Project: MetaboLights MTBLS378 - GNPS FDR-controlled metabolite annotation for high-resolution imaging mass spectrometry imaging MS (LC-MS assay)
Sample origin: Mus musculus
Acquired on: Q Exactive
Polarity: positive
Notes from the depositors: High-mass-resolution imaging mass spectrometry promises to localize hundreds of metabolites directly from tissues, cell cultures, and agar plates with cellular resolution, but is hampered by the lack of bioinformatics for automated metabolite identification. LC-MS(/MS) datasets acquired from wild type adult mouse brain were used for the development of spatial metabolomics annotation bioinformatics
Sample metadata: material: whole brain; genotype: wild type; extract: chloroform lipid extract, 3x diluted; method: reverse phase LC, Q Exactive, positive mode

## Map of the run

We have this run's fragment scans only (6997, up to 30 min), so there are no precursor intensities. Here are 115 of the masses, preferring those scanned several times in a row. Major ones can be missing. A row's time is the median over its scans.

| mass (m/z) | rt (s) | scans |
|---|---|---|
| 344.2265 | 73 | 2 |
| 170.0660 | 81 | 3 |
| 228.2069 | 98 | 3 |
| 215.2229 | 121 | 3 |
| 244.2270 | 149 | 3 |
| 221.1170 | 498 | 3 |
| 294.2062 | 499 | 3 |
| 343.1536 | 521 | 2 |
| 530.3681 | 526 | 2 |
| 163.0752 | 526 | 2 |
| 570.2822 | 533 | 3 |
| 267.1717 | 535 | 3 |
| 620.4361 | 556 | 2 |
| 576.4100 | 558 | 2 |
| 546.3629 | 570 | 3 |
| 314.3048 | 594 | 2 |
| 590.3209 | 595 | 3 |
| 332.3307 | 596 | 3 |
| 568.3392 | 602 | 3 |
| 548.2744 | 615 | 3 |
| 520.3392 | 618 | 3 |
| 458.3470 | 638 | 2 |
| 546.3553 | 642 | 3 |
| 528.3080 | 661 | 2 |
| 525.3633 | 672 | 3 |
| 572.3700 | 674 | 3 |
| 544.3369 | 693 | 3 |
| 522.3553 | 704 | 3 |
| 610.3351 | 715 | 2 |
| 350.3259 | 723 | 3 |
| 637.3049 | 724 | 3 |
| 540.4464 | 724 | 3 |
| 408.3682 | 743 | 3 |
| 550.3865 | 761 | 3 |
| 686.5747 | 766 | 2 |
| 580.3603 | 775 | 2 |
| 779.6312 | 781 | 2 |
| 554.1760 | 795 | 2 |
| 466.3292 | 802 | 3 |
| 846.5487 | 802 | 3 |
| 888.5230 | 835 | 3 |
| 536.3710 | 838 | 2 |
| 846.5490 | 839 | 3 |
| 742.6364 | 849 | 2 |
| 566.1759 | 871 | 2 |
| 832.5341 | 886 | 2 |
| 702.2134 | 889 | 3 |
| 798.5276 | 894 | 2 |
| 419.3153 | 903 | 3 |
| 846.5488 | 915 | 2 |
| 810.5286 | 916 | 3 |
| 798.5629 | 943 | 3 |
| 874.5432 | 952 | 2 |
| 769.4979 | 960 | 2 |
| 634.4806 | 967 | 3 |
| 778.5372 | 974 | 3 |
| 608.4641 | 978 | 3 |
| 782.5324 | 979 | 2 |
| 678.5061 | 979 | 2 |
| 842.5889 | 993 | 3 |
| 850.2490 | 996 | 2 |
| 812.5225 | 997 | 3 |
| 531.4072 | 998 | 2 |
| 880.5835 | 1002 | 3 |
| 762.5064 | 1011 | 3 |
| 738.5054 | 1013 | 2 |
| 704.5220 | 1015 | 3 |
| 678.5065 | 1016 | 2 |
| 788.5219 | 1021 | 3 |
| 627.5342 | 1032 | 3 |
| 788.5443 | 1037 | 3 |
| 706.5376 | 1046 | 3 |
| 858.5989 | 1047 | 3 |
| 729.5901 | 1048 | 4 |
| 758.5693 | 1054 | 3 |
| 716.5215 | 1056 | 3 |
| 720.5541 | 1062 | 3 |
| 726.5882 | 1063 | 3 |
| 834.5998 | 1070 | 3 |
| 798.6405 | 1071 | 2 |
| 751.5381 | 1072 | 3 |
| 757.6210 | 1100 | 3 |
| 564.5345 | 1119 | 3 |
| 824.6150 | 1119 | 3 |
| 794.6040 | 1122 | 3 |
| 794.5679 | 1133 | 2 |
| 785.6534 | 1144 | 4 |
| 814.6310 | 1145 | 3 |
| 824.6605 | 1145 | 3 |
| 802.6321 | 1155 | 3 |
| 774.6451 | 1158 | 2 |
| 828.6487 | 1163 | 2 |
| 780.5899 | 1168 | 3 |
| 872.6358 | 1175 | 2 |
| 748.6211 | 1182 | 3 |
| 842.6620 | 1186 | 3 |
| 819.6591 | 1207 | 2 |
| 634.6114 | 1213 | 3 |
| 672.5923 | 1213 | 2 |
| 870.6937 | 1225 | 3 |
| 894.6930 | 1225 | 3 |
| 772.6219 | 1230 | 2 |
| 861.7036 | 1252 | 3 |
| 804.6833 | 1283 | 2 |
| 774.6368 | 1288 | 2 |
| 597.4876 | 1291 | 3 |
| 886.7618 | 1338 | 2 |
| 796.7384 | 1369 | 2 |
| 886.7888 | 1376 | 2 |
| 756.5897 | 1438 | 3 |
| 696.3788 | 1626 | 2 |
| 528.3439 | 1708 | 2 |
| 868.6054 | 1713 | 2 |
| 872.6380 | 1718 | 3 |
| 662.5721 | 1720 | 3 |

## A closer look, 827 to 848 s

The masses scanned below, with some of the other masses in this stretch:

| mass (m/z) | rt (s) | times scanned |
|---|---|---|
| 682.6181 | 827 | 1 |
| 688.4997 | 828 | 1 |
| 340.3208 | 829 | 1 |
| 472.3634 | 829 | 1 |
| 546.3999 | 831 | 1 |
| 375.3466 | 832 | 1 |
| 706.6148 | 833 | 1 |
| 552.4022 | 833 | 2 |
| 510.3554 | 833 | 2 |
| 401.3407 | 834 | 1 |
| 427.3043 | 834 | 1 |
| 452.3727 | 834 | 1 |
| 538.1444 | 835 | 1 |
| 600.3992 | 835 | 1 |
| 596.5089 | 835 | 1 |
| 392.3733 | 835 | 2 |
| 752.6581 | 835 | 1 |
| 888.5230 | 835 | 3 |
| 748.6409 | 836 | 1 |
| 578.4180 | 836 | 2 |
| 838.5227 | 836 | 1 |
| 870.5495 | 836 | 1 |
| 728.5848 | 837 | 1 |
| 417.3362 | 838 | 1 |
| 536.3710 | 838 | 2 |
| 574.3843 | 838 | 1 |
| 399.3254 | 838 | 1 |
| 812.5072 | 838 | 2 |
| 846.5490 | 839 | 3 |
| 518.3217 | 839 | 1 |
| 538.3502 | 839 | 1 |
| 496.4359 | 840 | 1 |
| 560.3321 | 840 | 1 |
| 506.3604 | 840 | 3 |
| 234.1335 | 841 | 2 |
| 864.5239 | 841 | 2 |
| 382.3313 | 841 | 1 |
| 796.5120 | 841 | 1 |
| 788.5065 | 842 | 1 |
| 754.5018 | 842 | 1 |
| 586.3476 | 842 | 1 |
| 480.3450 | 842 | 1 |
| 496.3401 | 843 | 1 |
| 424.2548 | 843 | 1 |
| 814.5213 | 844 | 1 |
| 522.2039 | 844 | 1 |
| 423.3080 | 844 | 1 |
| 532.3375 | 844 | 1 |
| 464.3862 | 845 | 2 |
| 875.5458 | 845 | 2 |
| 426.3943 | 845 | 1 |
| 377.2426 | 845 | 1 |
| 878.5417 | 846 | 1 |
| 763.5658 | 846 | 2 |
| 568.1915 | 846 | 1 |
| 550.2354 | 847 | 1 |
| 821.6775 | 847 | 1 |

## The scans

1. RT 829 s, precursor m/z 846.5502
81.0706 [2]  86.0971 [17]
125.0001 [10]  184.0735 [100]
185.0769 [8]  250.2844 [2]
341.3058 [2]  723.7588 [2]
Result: A weak lead: PC 36:4;O4, C44H80NO12P, [M+H]+.
Peaks: 86.0971: C5H12N+; 125.0001: C2H6O4P+

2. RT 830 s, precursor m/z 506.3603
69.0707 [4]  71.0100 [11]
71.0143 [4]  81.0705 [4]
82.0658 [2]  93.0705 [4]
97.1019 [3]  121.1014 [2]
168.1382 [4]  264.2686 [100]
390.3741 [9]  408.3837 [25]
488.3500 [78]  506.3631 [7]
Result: Probably CerP 26:1;O2, C26H52NO6P, as [M+H]+.
Peaks: 81.0705: C6H9+; 93.0705: C7H9+; 264.2686: C18H34N+; 408.3837: C26H50NO2+; 488.3500: C26H51NO5P+; 506.3631: C26H53NO6P+ precursor

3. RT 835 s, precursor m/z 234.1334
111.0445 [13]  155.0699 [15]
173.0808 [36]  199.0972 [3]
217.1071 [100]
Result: Ion formula C10H20NO5+; adduct and structure open.
Peaks: 111.0445: C6H7O2+; 155.0699: C8H11O3+; 173.0808: C8H13O4+; 217.1071: C10H17O5+

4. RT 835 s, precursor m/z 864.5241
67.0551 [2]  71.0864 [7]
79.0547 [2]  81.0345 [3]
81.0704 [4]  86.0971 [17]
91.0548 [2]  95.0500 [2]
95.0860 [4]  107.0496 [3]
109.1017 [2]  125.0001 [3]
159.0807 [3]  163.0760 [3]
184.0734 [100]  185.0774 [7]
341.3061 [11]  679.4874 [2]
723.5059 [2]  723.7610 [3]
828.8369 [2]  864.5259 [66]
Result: Small ions: 86.0971 C5H12N+, 71.0864 C5H11+.

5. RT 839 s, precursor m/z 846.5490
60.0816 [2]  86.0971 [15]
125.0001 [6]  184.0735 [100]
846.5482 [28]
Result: A weak lead: PC 36:4;O4, C44H80NO12P, [M+H]+.
Peaks: 86.0971: C5H12N+; 125.0001: C2H6O4P+; 846.5482: C44H81NO12P+ precursor

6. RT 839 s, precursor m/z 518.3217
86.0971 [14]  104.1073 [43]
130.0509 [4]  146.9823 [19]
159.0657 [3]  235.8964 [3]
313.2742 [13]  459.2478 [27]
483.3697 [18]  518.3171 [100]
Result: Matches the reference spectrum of LPC 16:0: C24H50NO7P, ion [M+Na]+.
Peaks: 86.0971: C5H12N+; 104.1073: C5H14NO+; 146.9823: C2H5NaO4P+; 313.2742: C19H37O3+

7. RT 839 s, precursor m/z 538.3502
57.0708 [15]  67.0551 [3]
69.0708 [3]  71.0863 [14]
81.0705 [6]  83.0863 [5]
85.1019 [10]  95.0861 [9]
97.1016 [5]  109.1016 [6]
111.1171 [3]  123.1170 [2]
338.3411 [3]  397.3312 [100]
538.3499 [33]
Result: Ion formula C26H53NO8P+; adduct and structure open.
Peaks: 57.0708: C4H9+; 71.0863: C5H11+; 81.0705: C6H9+; 83.0863: C6H11+; 85.1019: C6H13+; 95.0861: C7H11+; 97.1016: C7H13+; 109.1016: C8H13+; 397.3312: C24H45O4+; 538.3499: C26H53NO8P+ precursor

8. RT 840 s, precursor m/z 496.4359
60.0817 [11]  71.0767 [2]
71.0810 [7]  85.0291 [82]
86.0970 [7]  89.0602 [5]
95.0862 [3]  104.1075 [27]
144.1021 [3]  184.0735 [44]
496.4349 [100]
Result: Small ions: 104.1075 C5H14NO+, 89.0602 C4H9O2+, 86.0970 C5H12N+, 85.0291 C4H5O2+, 60.0817 C3H10N+.

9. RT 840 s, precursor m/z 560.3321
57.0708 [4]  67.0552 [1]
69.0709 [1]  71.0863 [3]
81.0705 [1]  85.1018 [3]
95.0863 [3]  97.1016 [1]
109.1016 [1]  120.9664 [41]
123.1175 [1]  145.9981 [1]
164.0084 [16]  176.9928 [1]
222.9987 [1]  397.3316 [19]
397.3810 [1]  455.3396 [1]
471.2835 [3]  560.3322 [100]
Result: Tentative composition C26H52NNaO8P+.

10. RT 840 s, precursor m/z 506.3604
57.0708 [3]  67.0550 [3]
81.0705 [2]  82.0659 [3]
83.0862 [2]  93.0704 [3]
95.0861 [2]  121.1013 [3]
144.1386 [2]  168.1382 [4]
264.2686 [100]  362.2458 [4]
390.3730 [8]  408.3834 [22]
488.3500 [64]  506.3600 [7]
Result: Probably CerP 26:1;O2, C26H52NO6P, as [M+H]+.
Peaks: 168.1382: C10H18NO+; 264.2686: C18H34N+; 488.3500: C26H51NO5P+; 506.3600: C26H53NO6P+ precursor

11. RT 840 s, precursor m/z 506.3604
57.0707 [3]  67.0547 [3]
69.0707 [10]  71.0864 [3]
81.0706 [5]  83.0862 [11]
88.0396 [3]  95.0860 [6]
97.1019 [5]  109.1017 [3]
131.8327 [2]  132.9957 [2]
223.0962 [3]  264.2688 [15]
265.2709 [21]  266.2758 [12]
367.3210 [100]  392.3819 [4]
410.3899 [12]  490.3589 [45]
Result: Tentative composition C26H53NO6P+.
Peaks: 69.0707: C5H9+; 81.0706: C6H9+; 83.0862: C6H11+; 95.0860: C7H11+; 97.1019: C7H13+; 264.2688: C18H34N+; 367.3210: C23H43O3+

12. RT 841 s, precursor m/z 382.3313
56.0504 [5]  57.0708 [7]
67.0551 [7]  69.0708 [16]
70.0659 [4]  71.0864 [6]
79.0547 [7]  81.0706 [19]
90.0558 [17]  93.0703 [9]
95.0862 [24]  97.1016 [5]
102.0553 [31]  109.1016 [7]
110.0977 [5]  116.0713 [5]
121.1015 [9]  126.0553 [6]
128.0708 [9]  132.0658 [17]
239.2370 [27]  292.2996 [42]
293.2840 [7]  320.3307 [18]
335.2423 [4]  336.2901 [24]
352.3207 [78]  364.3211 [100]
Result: Precursor loses C2H6O to 336.2901. Small ions: 132.0658 C5H10NO3+, 126.0553 C6H8NO2+, 121.1015 C9H13+, 116.0713 C5H10NO2+, 109.1016 C8H13+, 102.0553 C4H8NO2+, 97.1016 C7H13+, 95.0862 C7H11+, 93.0703 C7H9+, 90.0558 C3H8NO2+, 81.0706 C6H9+, 79.0547 C6H7+, 71.0864 C5H11+, 69.0708 C5H9+, 67.0551 C5H7+, 57.0708 C4H9+, 56.0504 C3H6N+.

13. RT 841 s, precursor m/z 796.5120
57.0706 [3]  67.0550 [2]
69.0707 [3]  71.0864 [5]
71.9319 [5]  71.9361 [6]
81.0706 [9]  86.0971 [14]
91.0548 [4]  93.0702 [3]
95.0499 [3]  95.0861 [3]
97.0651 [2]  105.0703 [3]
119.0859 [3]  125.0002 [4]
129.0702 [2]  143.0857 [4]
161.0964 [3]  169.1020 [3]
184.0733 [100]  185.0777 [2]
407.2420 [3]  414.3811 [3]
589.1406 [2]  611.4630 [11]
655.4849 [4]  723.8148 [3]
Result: Small ions: 86.0971 C5H12N+, 81.0706 C6H9+.

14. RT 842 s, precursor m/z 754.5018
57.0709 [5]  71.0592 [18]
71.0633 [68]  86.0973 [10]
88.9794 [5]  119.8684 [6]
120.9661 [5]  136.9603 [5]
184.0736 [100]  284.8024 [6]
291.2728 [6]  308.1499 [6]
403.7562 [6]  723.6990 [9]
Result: Probably PS O-35:5, C41H72NO9P, as [M+H]+.
Peaks: 57.0709: C4H9+; 86.0973: C5H12N+; 308.1499: C16H22NO5+

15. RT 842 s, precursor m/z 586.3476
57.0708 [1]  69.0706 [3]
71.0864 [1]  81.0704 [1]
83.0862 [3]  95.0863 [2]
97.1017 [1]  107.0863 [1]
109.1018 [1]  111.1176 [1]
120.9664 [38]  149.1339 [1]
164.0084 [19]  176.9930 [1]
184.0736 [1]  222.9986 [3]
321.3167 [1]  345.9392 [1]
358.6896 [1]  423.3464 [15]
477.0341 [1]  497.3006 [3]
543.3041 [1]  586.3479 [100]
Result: Tentative composition C28H54NNaO8P+.

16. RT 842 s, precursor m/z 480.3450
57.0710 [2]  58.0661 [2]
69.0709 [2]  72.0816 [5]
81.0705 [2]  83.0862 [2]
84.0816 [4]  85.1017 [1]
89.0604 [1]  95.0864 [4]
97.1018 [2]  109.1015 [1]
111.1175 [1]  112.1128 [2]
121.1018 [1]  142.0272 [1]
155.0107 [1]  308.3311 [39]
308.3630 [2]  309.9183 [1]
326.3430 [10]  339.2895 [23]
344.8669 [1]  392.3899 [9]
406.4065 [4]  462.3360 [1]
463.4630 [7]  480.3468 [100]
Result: Tentative composition C24H51NO6P+.

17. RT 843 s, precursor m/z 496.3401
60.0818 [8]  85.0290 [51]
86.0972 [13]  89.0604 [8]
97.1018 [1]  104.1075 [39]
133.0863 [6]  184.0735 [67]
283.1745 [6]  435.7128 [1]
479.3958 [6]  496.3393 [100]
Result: Lipid: LPC 16:0 (C24H50NO7P, [M+H]+). The spectrum gives chain length, not branching or attachment site.
Peaks: 60.0818: C3H10N+; 85.0290: C4H5O2+; 86.0972: C5H12N+; 104.1075: C5H14NO+; 496.3393: C24H51NO7P+ precursor

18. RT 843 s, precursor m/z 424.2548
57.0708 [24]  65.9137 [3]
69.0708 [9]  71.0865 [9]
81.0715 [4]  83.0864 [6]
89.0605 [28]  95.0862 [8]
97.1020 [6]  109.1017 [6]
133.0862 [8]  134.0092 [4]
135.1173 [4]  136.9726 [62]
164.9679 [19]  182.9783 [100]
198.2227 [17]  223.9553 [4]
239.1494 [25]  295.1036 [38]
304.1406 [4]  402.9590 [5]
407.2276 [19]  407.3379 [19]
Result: Ion C20H42NO4S2+, likely [M+NH4]+ of C20H38O4S2; structure open.
Candidates for C20H38O4S2 [M+NH4]+, with the chance of each: CCCCC(CC)COC(=O)CSSCC(=O)OCC(CC)CCCC: 0.29; CC(C)CCCCCOC(=O)CSSCC(=O)OCCCCCC(C)C: 0.14; octyl 2-[(2-octoxy-2-oxoethyl)disulfanyl]acetate, CCCCCCCCOC(=O)CSSCC(=O)OCCCCCCCC: 0.07; CCCCC(C)CCOC(=O)CSSCC(=O)OCCC(C)CCCC: 0.04; CC(C)CCC(C)COC(=O)CSSCC(=O)OCC(C)CCC(C)C: 0.03; something else: 0.43
Peaks: 57.0708: C4H9+; 69.0708: C5H9+; 71.0865: C5H11+; 83.0864: C6H11+; 95.0862: C7H11+; 97.1020: C7H13+; 109.1017: C8H13+; 135.1173: C10H15+; 136.9726: C3H5O2S2+; 164.9679: C4H5O3S2+; 182.9783: C4H7O4S2+; 198.2227: C13H28N+; 295.1036: C12H23O4S2+

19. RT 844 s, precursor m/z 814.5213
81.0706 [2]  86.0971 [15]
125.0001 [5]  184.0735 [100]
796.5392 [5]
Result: Tentative composition C43H77NO11P+.
Peaks: 86.0971: C5H12N+; 125.0001: C2H6O4P+

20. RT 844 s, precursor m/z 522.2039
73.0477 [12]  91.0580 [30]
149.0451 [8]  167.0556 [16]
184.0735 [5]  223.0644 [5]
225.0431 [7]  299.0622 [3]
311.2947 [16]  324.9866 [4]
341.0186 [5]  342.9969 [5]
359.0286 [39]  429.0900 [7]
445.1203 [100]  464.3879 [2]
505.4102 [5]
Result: Reads as siloxane background ion.

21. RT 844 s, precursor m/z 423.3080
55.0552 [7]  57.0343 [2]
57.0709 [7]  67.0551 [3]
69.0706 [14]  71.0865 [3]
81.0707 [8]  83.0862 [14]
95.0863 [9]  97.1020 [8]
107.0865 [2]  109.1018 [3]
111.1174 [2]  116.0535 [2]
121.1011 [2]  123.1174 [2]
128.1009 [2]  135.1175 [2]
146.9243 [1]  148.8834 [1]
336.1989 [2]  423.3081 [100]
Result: Small ions: 135.1175 C10H15+, 123.1174 C9H15+, 121.1011 C9H13+, 111.1174 C8H15+, 109.1018 C8H13+, 107.0865 C8H11+, 97.1020 C7H13+, 95.0863 C7H11+, 83.0862 C6H11+, 81.0707 C6H9+, 71.0865 C5H11+, 69.0706 C5H9+, 67.0551 C5H7+, 57.0343 C3H5O+. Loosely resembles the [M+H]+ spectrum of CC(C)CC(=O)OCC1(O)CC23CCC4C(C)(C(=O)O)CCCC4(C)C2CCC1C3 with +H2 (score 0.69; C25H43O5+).

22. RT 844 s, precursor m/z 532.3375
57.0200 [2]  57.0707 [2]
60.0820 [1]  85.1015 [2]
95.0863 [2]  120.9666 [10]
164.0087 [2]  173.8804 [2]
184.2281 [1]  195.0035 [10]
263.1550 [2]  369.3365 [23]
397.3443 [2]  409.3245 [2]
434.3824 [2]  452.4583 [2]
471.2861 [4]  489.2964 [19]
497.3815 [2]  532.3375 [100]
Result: A weak lead: LPE 20:0, C25H52NO7P, [M+Na]+.
Peaks: 57.0707: C4H9+; 60.0820: C3H10N+; 85.1015: C6H13+; 95.0863: C7H11+; 164.0087: C2H8NNaO4P+; 195.0035: C3H9NaO6P+; 369.3365: C23H45O3+; 471.2861: C23H45NaO6P+; 489.2964: C23H47NaO7P+; 532.3375: C25H52NNaO7P+ precursor

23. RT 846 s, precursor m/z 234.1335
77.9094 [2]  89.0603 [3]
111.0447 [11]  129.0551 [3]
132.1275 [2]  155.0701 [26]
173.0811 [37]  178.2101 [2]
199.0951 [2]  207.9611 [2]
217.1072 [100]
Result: Ion formula C10H20NO5+; adduct and structure open.
Peaks: 111.0447: C6H7O2+; 155.0701: C8H11O3+; 173.0811: C8H13O4+; 217.1072: C10H17O5+

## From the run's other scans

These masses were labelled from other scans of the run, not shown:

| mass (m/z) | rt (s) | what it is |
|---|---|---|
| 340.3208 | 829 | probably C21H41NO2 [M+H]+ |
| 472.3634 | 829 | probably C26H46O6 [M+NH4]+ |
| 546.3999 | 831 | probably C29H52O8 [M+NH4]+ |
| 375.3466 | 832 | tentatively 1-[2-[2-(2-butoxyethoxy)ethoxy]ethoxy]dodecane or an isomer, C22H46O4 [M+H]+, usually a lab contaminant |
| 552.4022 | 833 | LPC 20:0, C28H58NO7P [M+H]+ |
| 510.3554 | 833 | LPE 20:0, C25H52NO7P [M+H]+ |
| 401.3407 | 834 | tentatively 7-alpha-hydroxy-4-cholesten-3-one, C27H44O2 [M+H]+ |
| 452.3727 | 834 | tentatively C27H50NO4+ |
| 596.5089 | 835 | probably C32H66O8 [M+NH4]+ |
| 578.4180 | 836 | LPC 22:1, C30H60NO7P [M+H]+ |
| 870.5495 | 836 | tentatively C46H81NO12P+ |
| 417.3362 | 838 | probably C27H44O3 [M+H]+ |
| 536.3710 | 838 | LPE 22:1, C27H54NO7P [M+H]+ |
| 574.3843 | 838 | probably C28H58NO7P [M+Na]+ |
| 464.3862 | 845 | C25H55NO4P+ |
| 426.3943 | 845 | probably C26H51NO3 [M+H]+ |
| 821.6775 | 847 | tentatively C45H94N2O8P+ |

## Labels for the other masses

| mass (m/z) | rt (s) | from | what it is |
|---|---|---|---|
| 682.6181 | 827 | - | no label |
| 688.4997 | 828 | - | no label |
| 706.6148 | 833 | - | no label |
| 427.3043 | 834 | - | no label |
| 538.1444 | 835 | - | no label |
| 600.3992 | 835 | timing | probably [M+Na]+ of the molecule that gives 578.4180 (LPC 22:1) |
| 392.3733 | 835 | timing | probably [M+NH4]+ of the molecule that gives 375.3466 (C22H46O4), usually a lab contaminant |
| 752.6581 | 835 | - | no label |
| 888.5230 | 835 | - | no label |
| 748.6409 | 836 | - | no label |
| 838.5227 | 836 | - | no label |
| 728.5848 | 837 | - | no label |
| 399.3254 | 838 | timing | probably [M+H-H2O]+ of the molecule that gives 417.3362 (C27H44O3) |
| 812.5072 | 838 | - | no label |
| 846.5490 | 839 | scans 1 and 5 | tentatively PC 36:4;O4, C44H80NO12P [M+H]+ |
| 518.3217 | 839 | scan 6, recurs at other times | putatively LPC 16:0, C24H50NO7P [M+Na]+ (perhaps background, or a peak's tail) |
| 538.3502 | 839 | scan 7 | C26H53NO8P+ |
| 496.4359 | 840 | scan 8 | no label |
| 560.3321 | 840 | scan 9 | tentatively C26H52NNaO8P+ |
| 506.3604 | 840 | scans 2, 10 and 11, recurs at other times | likely CerP 26:1;O2, C26H52NO6P [M+H]+, often an added standard (perhaps background, or a peak's tail) |
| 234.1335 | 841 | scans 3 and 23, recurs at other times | C10H20NO5+ (perhaps background, or a peak's tail) |
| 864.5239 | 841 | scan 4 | no label |
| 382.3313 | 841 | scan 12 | no label |
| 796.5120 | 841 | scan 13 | no label |
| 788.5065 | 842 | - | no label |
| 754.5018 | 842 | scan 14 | likely PS O-35:5, C41H72NO9P [M+H]+ |
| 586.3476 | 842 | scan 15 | tentatively C28H54NNaO8P+ |
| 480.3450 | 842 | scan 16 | tentatively C24H51NO6P+ |
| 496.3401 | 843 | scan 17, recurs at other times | LPC 16:0, C24H50NO7P [M+H]+ (perhaps background, or a peak's tail) |
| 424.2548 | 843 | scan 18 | probably C20H38O4S2 [M+NH4]+ |
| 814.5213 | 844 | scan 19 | tentatively C43H77NO11P+ |
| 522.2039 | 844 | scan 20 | probably a siloxane background ion |
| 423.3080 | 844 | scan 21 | no label |
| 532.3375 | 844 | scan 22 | tentatively LPE 20:0, C25H52NO7P [M+Na]+ |
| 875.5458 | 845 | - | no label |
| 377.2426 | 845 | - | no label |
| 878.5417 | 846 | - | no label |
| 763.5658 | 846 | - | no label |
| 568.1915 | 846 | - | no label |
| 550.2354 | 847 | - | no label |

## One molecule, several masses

- At 832 s, 2 masses probably come from one molecule, tentatively 1-[2-[2-(2-butoxyethoxy)ethoxy]ethoxy]dodecane or an isomer (C22H46O4), usually a lab contaminant: 375.3466 [M+H]+ and 392.3733 [M+NH4]+.
- At 836 s, 2 masses probably come from one molecule, LPC 22:1 (C30H60NO7P): 578.4180 [M+H]+ and 600.3992 [M+Na]+.
- At 838 s, 2 masses probably come from one molecule, C27H44O3: 417.3362 [M+H]+ and 399.3254 [M+H-H2O]+.